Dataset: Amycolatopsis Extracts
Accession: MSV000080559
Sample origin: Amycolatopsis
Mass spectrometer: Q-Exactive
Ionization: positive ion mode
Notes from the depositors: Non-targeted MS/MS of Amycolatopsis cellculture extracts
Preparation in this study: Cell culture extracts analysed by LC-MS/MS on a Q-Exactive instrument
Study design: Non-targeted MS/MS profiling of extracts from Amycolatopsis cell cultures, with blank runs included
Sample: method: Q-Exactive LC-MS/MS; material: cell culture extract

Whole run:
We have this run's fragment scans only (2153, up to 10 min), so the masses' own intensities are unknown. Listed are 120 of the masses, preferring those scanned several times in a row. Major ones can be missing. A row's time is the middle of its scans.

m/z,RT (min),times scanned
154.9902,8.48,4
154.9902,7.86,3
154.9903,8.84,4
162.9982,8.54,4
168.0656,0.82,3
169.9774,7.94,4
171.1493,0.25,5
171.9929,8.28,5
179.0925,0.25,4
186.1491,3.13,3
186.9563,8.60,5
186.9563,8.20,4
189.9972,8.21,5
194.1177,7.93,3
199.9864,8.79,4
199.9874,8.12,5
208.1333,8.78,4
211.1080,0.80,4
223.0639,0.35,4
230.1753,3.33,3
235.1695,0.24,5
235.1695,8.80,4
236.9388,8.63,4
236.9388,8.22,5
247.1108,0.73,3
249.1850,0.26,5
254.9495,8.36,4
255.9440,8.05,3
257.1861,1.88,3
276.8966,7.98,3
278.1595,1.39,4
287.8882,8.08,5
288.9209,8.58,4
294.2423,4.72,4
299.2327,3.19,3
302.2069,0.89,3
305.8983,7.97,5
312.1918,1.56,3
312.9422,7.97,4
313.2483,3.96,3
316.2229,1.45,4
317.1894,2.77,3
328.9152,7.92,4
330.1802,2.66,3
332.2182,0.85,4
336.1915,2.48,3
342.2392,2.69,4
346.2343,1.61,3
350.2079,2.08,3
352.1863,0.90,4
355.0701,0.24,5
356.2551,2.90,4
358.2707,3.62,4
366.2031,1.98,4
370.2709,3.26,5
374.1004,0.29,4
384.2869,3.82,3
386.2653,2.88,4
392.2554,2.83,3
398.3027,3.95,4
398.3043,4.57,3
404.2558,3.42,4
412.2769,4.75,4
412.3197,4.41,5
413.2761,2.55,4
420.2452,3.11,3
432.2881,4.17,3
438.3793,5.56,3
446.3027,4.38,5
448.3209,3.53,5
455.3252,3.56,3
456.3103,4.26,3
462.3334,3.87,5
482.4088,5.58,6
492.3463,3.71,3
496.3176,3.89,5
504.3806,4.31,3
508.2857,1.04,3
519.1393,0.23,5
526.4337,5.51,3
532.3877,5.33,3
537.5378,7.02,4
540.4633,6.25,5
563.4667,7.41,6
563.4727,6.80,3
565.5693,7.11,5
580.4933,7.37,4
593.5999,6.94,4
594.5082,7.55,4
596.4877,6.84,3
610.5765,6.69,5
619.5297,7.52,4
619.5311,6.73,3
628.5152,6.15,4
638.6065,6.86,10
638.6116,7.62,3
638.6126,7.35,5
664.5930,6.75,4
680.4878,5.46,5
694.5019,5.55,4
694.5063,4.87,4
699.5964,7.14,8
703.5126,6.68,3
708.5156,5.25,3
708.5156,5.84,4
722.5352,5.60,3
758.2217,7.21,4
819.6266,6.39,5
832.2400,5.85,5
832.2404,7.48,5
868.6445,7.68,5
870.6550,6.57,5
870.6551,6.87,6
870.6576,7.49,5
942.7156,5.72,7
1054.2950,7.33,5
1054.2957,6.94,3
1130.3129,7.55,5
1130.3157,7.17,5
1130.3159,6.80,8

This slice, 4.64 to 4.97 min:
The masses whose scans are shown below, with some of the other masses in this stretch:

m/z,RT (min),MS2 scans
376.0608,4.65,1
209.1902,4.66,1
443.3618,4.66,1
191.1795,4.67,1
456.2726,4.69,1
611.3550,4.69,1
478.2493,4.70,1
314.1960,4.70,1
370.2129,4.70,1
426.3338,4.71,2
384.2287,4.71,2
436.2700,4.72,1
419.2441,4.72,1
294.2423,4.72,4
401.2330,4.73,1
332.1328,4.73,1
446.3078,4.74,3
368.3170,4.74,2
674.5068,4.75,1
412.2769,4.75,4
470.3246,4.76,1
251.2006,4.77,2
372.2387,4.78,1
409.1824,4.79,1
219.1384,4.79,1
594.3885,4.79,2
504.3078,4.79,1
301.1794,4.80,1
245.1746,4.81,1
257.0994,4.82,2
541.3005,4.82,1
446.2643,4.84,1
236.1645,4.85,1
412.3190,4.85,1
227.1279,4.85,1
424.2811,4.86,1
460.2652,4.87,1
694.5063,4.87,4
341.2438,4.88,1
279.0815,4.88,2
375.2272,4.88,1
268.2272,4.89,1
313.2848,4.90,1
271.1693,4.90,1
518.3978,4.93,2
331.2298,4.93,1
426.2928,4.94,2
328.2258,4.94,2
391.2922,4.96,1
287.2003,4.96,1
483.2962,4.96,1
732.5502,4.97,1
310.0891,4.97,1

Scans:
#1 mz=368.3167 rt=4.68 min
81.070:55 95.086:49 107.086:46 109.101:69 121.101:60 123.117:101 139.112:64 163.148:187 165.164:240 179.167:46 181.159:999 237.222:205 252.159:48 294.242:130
C22H42NO3+; most likely C22H41NO3 as [M+H]+. No structure assigned. Estimated probability 0.84.
Annotated peaks: 294.242: C18H32NO2+ (C4H10O lost) | 237.222: C16H29O+ | 181.159: C12H21O+ | 165.164: C12H21+ | 163.148: C12H19+ | 139.112: C9H15O+ | 123.117: C9H15+ | 121.101: C9H13+ | 109.101: C8H13+ | 107.086: C8H11+ | 95.086: C7H11+ | 81.070: C6H9+

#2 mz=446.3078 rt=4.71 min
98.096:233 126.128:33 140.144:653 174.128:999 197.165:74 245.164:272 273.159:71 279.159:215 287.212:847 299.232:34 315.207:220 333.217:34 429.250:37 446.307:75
Fragments with one fitting formula: 174.128 C12H16N+, 140.144 C9H18N+, 98.096 C6H12N+.

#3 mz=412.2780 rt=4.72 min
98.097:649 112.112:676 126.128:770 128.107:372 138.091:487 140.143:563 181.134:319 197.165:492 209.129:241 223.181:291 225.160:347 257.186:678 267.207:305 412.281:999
Fragments with one fitting formula: 140.143 C9H18N+, 138.091 C8H12NO+, 126.128 C8H16N+, 112.112 C7H14N+, 98.097 C6H12N+.

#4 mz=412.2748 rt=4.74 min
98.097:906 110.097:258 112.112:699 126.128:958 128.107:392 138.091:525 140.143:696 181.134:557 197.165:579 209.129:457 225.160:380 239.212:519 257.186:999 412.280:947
Fragments with one fitting formula: 140.143 C9H18N+, 138.091 C8H12NO+, 128.107 C7H14NO+, 126.128 C8H16N+, 112.112 C7H14N+, 110.097 C7H12N+, 98.097 C6H12N+.

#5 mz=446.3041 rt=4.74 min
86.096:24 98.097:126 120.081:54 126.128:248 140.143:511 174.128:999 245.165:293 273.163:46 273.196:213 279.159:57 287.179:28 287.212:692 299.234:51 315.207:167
Best ion formula, uncertain: C25H40N3O4+. Estimated probability 0.85. Likely class: Carboxylic acids and derivatives.
Annotated peaks: 315.207: C19H27N2O2+ | 299.234: C16H31N2O3+ | 287.212: C18H27N2O+ | 279.159: C16H23O4+ | 273.196: C17H25N2O+ | 245.165: C15H21N2O+ | 174.128: C12H16N+ | 140.143: C9H18N+ | 126.128: C8H16N+ | 120.081: C8H10N+ | 98.097: C6H12N+

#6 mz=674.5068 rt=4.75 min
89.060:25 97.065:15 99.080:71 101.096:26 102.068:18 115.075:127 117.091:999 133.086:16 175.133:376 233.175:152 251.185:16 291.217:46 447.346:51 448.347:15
[M+NH4]+ of C33H68O12, probably PPG (11), CC(O)COC(C)COC(C)COC(C)COC(C)COC(C)COC(C)COC(C)COC(C)COC(C)COC(C)CO. Estimated probability 0.71.
Chance of each structure for C33H68O12 [M+NH4]+: PPG (11), CC(O)COC(C)COC(C)COC(C)COC(C)COC(C)COC(C)COC(C)COC(C)COC(C)COC(C)CO 0.71 | not listed 0.29
Annotated peaks: 291.217: C15H31O5+ | 233.175: C12H25O4+ | 175.133: C9H19O3+ | 117.091: C6H13O2+ | 115.075: C6H11O2+ | 99.080: C6H11O+

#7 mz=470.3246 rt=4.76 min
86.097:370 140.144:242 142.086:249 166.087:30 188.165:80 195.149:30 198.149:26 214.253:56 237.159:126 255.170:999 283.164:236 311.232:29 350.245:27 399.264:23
Fragments with one fitting formula: 142.086 C7H12NO2+, 140.144 C9H18N+, 86.097 C5H12N+. Possible markers: 86.097 (leucine or isoleucine immonium).

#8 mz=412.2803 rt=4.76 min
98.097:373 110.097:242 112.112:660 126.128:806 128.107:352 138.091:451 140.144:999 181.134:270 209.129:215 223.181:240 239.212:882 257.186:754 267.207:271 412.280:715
Candidate ion formulas, none certain: C21H38N3O5+ 0.61. The first would be C21H37N3O5 as [M+H]+. Assuming C21H38N3O5+: assigned product ions: 267.207 C15H27N2O2+, 257.186 C13H25N2O3+, 239.212 C14H27N2O+, 223.181 C13H23N2O+, 209.129 C11H17N2O2+, 181.134 C10H17N2O+, 140.144 C9H18N+, 138.091 C8H12NO+, 128.107 C7H14NO+, 126.128 C8H16N+, 112.112 C7H14N+, 110.097 C7H12N+, 98.097 C6H12N+.

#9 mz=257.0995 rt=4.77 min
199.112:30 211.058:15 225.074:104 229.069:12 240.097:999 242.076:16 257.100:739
C16H17OS+; most likely C16H16OS as [M+H]+. No structure assigned. Estimated probability 0.90.
Chance of each structure for C16H16OS [M+H]+: 3-ethyl-8-methyl-6H-benzo[c]thiochromene 5-oxide, CCc1ccc2c(c1)S(=O)Cc1cc(C)ccc1-2 0.04 | 2,9,9-trimethylthioxanthene 10-oxide, Cc1ccc2c(c1)C(C)(C)c1ccccc1S2=O 0.03 | CCc1ccc2c(c1)S(=O)c1cc(CC)ccc1-2 (in silico) 0.03 | not listed 0.90
Annotated peaks: 257.100: precursor | 240.097: C16H16S+• | 225.074: C15H13S+ (CH4O lost)

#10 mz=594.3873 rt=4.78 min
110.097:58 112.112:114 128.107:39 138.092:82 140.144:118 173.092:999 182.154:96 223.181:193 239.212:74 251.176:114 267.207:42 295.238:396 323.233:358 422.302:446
Candidate ion formulas, none certain: C30H52N5O7+ 0.16. Fragments with one fitting formula: 173.092 C7H13N2O3+, 140.144 C9H18N+, 138.092 C8H12NO+, 112.112 C7H14N+, 110.097 C7H12N+.

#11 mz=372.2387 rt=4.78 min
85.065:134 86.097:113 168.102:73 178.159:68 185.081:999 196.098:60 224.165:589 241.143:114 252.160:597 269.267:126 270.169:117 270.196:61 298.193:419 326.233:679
C19H34NO6+; most likely C19H33NO6 as [M+H]+. No structure assigned. Estimated probability 0.99.
Annotated peaks: 326.233: C18H32NO4+ (CH2O2 lost) | 270.169: C14H24NO4+ | 252.160: C14H22NO3+ | 241.143: C13H21O4+ | 224.165: C13H22NO2+ | 196.098: C10H14NO3+ | 185.081: C9H13O4+ | 178.159: C12H20N+ | 168.102: C9H14NO2+ | 86.097: C5H12N+ | 85.065: C5H9O+

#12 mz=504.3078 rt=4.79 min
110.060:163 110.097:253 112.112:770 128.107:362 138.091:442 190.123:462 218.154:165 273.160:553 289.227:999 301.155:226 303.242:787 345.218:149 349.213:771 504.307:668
Best ion formula, uncertain: C27H42N3O6+. Estimated probability 0.58.
Chance of each structure for C27H41N3O6 [M+H]+: CCC(C)C(NC(=O)OC(C)(C)C)C(=O)NCC1CCC(C(=O)NC(C(=O)O)c2ccccc2)CC1 0.05 | CC(C)CC(NC(=O)OC(C)(C)C)C(=O)NCC1CCC(C(=O)NC(C(=O)O)c2ccccc2)CC1 0.05 | not listed 0.90
Annotated peaks: 504.307: precursor | 349.213: C19H29N2O4+ | 345.218: C20H29N2O3+ | 303.242: C19H31N2O+ | 301.155: C17H21N2O3+ | 289.227: C18H29N2O+ | 273.160: C16H21N2O2+ | 218.154: C14H20NO+ | 190.123: C12H16NO+ | 138.091: C8H12NO+ | 128.107: C7H14NO+ | 112.112: C7H14N+ | 110.097: C7H12N+ | 110.060: C6H8NO+

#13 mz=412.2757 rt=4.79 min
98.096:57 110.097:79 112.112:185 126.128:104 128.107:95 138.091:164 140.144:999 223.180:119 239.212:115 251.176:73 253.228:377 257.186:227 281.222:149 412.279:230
Fragments with one fitting formula: 140.144 C9H18N+, 126.128 C8H16N+, 112.112 C7H14N+, 110.097 C7H12N+, 98.096 C6H12N+.

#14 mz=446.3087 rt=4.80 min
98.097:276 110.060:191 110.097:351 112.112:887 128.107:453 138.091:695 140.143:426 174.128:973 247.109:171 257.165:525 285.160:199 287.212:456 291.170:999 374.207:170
Fragments with one fitting formula: 174.128 C12H16N+, 140.143 C9H18N+, 138.091 C8H12NO+, 112.112 C7H14N+, 110.097 C7H12N+, 110.060 C6H8NO+, 98.097 C6H12N+.

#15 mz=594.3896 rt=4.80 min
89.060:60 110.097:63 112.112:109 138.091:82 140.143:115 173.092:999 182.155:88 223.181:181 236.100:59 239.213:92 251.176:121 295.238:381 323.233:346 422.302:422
Fragments with one fitting formula: 140.143 C9H18N+, 138.091 C8H12NO+, 112.112 C7H14N+, 110.097 C7H12N+, 89.060 C4H9O2+.

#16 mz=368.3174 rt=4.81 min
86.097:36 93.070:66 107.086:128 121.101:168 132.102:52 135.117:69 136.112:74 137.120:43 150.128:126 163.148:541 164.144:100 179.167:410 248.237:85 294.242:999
C22H42NO3+; most likely C22H41NO3 as [M+H]+. No structure assigned. Estimated probability 0.89. Likely class: Carboxylic acids and derivatives.
Annotated peaks: 294.242: C18H32NO2+ (C4H10O lost) | 248.237: C17H30N+ | 164.144: C11H18N+ | 163.148: C12H19+ | 150.128: C10H16N+ | 136.112: C9H14N+ | 135.117: C10H15+ | 132.102: C6H14NO2+ | 121.101: C9H13+ | 107.086: C8H11+ | 93.070: C7H9+

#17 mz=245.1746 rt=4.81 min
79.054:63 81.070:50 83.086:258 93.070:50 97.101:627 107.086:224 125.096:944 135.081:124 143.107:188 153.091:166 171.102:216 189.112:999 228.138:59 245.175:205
C13H25O4+; most likely C13H24O4 as [M+H]+. No structure assigned. Estimated probability 0.98.
Chance of each structure for C13H24O4 [M+H]+: 9-butoxy-9-oxononanoic acid, CCCCOC(=O)CCCCCCCC(=O)O (in silico) 0.16 | not listed 0.84
Annotated peaks: 245.175: precursor | 189.112: C9H17O4+ (C4H8 lost) | 171.102: C9H15O3+ (C4H10O lost) | 143.107: C8H15O2+ | 125.096: C8H13O+ | 107.086: C8H11+ | 97.101: C7H13+ | 93.070: C7H9+ | 83.086: C6H11+ | 81.070: C6H9+ | 79.054: C6H7+

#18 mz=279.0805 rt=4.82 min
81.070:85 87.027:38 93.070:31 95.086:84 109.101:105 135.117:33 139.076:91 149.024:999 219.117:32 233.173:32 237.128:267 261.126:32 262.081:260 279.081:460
Elutes with scan 9, and together they fit one molecule, C16H16OS, as [M+H]+ there and [M+Na]+ here. So this ion is probably C16H16NaOS+.

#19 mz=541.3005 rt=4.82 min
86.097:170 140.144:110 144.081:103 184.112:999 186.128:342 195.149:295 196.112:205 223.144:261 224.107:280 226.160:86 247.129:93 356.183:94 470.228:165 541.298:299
Fragments with one fitting formula: 144.081 C10H10N+, 140.144 C9H18N+, 86.097 C5H12N+. Possible markers: 86.097 (leucine or isoleucine immonium).

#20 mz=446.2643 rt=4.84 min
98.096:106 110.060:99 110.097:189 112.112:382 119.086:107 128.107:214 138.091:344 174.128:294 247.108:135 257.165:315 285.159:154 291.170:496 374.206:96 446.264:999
C22H37N3NaO5+; most likely C22H37N3O5 as [M+Na]+. No structure assigned. Another ion of the same compound would help confirm this. Estimated probability 0.72.
Annotated peaks: 446.264: precursor | 374.206: C18H29N3NaO4+ (C4H8O lost) | 291.170: C16H23N2O3+ | 257.165: C16H21N2O+ | 247.108: C13H15N2O3+ | 174.128: C12H16N+ | 138.091: C8H12NO+ | 128.107: C7H14NO+ | 119.086: C9H11+ | 112.112: C7H14N+ | 110.097: C7H12N+ | 110.060: C6H8NO+ | 98.096: C6H12N+

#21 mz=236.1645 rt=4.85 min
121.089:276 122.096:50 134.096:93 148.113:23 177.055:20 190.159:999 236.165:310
C14H22NO2+; most likely C14H21NO2 as [M+H]+. No structure assigned. Estimated probability 1.00.
Chance of each structure for C14H21NO2 [M+H]+: 2-(2,6-dimethylanilino)-4-methylpentanoic acid, Cc1cccc(C)c1NC(CC(C)C)C(=O)O 0.11 | 2-(3,5-dimethylanilino)-4-methylpentanoic acid, Cc1cc(C)cc(NC(CC(C)C)C(=O)O)c1 0.06 | not listed 0.83
Annotated peaks: 236.165: precursor | 190.159: C13H20N+ (CH2O2 lost) | 134.096: C9H12N+ | 122.096: C8H12N+ | 121.089: C8H11N+•

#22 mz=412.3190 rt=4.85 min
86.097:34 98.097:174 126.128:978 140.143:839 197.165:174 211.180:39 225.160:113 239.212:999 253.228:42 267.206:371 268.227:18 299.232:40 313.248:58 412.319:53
Candidate ion formulas, none certain: C22H42N3O4+ 0.15. Fragments with one fitting formula: 140.143 C9H18N+, 126.128 C8H16N+, 98.097 C6H12N+.

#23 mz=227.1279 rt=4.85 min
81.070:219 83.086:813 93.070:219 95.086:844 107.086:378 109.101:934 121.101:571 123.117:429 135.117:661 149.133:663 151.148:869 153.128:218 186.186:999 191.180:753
C12H19O4+; most likely C12H18O4 as [M+H]+. No structure assigned. Estimated probability 0.93.
Chance of each structure for C12H18O4 [M+H]+: 1,6-Bis(acryloyloxy)hexane, C=CC(=O)OCCCCCCOC(=O)C=C 0.10 | not listed 0.90
Annotated peaks: 153.128: C10H17O+ (C2H2O3 lost) | 149.133: C11H17+ (CH2O4 lost) | 135.117: C10H15+ (C2H4O4 lost) | 123.117: C9H15+ | 121.101: C9H13+ | 109.101: C8H13+ | 107.086: C8H11+ | 95.086: C7H11+ | 93.070: C7H9+ | 83.086: C6H11+ | 81.070: C6H9+

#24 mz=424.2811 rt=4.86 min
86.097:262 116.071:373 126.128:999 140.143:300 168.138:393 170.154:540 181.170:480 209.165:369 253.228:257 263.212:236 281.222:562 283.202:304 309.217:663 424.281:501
Elutes with scan 20, and the two masses fit one molecule, C22H37N3O5, as [M+Na]+ there and [M+H]+ here. The ion is then C22H38N3O5+.
Annotated peaks: 424.281: precursor | 309.217: C17H29N2O3+ | 283.202: C15H27N2O3+ | 281.222: C16H29N2O2+ | 263.212: C16H27N2O+ | 253.228: C15H29N2O+ | 209.165: C12H21N2O+ | 181.170: C11H21N2+ | 170.154: C10H20NO+ | 168.138: C10H18NO+ | 140.143: C9H18N+ | 126.128: C8H16N+ | 116.071: C5H10NO2+ | 86.097: C5H12N+

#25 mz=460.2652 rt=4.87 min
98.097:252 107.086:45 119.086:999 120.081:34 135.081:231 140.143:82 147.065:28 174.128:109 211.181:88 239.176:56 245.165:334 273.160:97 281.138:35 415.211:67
Candidate ion formulas, none certain: C21H38N3O8+ 0.28. Fragments with one fitting formula: 174.128 C12H16N+, 140.143 C9H18N+, 135.081 C9H11O+, 119.086 C9H11+, 98.097 C6H12N+.

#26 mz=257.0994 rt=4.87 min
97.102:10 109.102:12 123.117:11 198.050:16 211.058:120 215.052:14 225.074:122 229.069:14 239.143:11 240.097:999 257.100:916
C16H17OS+; most likely C16H16OS as [M+H]+. No structure assigned. Estimated probability 0.90.
Chance of each structure for C16H16OS [M+H]+: 3-ethyl-8-methyl-6H-benzo[c]thiochromene 5-oxide, CCc1ccc2c(c1)S(=O)Cc1cc(C)ccc1-2 0.04 | 2,9,9-trimethylthioxanthene 10-oxide, Cc1ccc2c(c1)C(C)(C)c1ccccc1S2=O 0.03 | CCc1ccc2c(c1)S(=O)c1cc(CC)ccc1-2 (in silico) 0.03 | not listed 0.90
Annotated peaks: 257.100: precursor | 240.097: C16H16S+• | 225.074: C15H13S+ (CH4O lost) | 211.058: C14H11S+ (C2H6O lost)

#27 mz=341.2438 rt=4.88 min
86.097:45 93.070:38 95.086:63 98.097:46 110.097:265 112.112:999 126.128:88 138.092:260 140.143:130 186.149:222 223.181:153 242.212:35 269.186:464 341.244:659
C18H33N2O4+; most likely C18H32N2O4 as [M+H]+. No structure assigned. Estimated probability 0.85.
Chance of each structure for C18H29NO4 [M+NH4]+: Guaiapate, COc1ccccc1OCCOCCOCCN1CCCCC1 0.12 | not listed 0.88
Annotated peaks: 341.244: precursor | 269.186: C14H25N2O3+ (C4H8O lost) | 223.181: C13H23N2O+ | 186.149: C10H20NO2+ | 140.143: C9H18N+ | 138.092: C8H12NO+ | 126.128: C8H16N+ | 112.112: C7H14N+ | 110.097: C7H12N+ | 98.097: C6H12N+ | 95.086: C7H11+ | 86.097: C5H12N+

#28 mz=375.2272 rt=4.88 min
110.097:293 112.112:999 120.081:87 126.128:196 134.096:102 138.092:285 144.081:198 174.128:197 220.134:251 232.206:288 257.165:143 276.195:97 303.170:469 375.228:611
Best ion formula, uncertain: C21H31N2O4+. Estimated probability 0.58.
Annotated peaks: 375.228: precursor | 303.170: C17H23N2O3+ (C4H8O lost) | 276.195: C17H26NO2+ (C4H5NO2 lost) | 257.165: C16H21N2O+ | 232.206: C16H26N+ | 220.134: C13H18NO2+ | 174.128: C12H16N+ | 144.081: C10H10N+ | 138.092: C8H12NO+ | 134.096: C9H12N+ | 126.128: C8H16N+ | 120.081: C8H10N+ | 112.112: C7H14N+ | 110.097: C7H12N+

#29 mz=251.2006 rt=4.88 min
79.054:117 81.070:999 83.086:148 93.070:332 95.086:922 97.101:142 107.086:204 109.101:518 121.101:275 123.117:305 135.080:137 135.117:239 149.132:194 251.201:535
The ion is C16H27O2+. Estimated probability 1.00.
Annotated peaks: 251.201: precursor | 149.132: C11H17+ | 135.117: C10H15+ | 135.080: C9H11O+ | 123.117: C9H15+ | 121.101: C9H13+ | 109.101: C8H13+ | 107.086: C8H11+ | 97.101: C7H13+ | 95.086: C7H11+ | 93.070: C7H9+ | 83.086: C6H11+ | 81.070: C6H9+ | 79.054: C6H7+

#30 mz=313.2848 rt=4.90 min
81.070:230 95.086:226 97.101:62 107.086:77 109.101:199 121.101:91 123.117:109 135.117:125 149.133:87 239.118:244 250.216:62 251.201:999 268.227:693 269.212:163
Best ion formula, uncertain: C18H37N2O2+. A better scan would help confirm this. Estimated probability 0.67.
Annotated peaks: 268.227: C16H30NO2+ (C2H7N lost) | 250.216: C16H28NO+ | 149.133: C11H17+ | 135.117: C10H15+ | 123.117: C9H15+ | 121.101: C9H13+ | 109.101: C8H13+ | 107.086: C8H11+ | 97.101: C7H13+ | 95.086: C7H11+ | 81.070: C6H9+

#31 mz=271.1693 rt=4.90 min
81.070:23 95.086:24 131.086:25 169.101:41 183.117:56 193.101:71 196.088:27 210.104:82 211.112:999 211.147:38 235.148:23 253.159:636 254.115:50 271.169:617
The ion is C18H23O2+. Estimated probability 1.00.
Annotated peaks: 271.169: precursor | 253.159: C18H21O+ (H2O lost) | 211.112: C15H15O+ (C3H8O lost) | 193.101: C15H13+ | 183.117: C14H15+ (C4H8O2 lost) | 169.101: C13H13+

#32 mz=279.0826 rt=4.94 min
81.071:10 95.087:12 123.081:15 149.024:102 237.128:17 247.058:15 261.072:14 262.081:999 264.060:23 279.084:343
Elutes with scan 9, and together they fit one molecule, C16H16OS, as [M+H]+ there and [M+Na]+ here. Without that clue: C12H16NaO6+; most likely C12H16O6 as [M+Na]+. No structure assigned. Estimated probability 0.74.
Annotated peaks: 279.084: precursor | 262.081: C12H15NaO5+• | 149.024: C8H5O3+

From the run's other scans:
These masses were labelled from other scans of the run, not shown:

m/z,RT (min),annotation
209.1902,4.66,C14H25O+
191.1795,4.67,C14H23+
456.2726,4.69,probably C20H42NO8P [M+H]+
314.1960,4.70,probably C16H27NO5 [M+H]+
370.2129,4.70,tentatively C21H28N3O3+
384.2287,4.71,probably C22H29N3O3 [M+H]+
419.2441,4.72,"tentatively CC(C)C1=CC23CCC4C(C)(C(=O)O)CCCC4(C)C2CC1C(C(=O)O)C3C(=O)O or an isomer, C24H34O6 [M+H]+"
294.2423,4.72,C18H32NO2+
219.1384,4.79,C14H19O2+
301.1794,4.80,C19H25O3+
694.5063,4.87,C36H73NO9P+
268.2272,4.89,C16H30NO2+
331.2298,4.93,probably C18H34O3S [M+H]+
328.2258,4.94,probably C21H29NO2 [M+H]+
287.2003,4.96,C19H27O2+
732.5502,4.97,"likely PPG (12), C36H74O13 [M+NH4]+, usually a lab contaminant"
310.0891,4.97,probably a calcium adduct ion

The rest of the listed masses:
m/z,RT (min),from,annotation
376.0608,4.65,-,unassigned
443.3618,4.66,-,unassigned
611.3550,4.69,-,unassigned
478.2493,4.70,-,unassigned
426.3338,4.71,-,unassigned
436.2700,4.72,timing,probably [M+NH4]+ of the molecule that gives 419.2441 (C24H34O6)
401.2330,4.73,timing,probably [M+H-H2O]+ of the molecule that gives 419.2441 (C24H34O6)
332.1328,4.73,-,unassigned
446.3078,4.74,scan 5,tentatively C25H40N3O4+
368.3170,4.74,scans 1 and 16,probably C22H41NO3 [M+H]+
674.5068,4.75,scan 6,"likely PPG (11), C33H68O12 [M+NH4]+, usually a lab contaminant"
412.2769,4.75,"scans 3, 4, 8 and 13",unassigned
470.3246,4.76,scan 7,unassigned
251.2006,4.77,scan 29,C16H27O2+
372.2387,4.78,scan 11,probably C19H33NO6 [M+H]+
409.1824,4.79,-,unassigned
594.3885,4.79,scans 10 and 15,unassigned
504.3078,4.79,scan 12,tentatively C27H42N3O6+
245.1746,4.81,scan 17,probably C13H24O4 [M+H]+
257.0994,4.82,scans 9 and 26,probably C16H16OS [M+H]+
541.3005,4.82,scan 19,unassigned
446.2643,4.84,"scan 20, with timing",probably [M+Na]+ of the molecule that gives 424.2811 (C22H37N3O5)
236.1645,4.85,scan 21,probably C14H21NO2 [M+H]+
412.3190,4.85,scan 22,unassigned
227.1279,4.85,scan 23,probably C12H18O4 [M+H]+
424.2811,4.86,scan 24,probably C22H37N3O5 [M+H]+
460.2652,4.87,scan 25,unassigned
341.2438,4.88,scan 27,probably C18H32N2O4 [M+H]+
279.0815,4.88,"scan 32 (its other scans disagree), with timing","probably C12H16O6 [M+Na]+, though it may just be [M+Na]+ of the molecule that gives 257.0994 (C16H16OS)"
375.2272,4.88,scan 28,tentatively C21H31N2O4+
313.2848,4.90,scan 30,tentatively C18H37N2O2+
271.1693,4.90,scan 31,C18H23O2+
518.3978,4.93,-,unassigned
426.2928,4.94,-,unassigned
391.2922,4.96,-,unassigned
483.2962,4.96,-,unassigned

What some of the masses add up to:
- At 4.72 min, 3 masses probably come from one molecule, tentatively CC(C)C1=CC23CCC4C(C)(C(=O)O)CCCC4(C)C2CC1C(C(=O)O)C3C(=O)O or an isomer (C24H34O6): 419.2441 [M+H]+, 436.2700 [M+NH4]+ and 401.2330 [M+H-H2O]+.
- At 4.86 min, 2 masses probably come from one molecule, C22H37N3O5: 424.2811 [M+H]+ and 446.2643 [M+Na]+.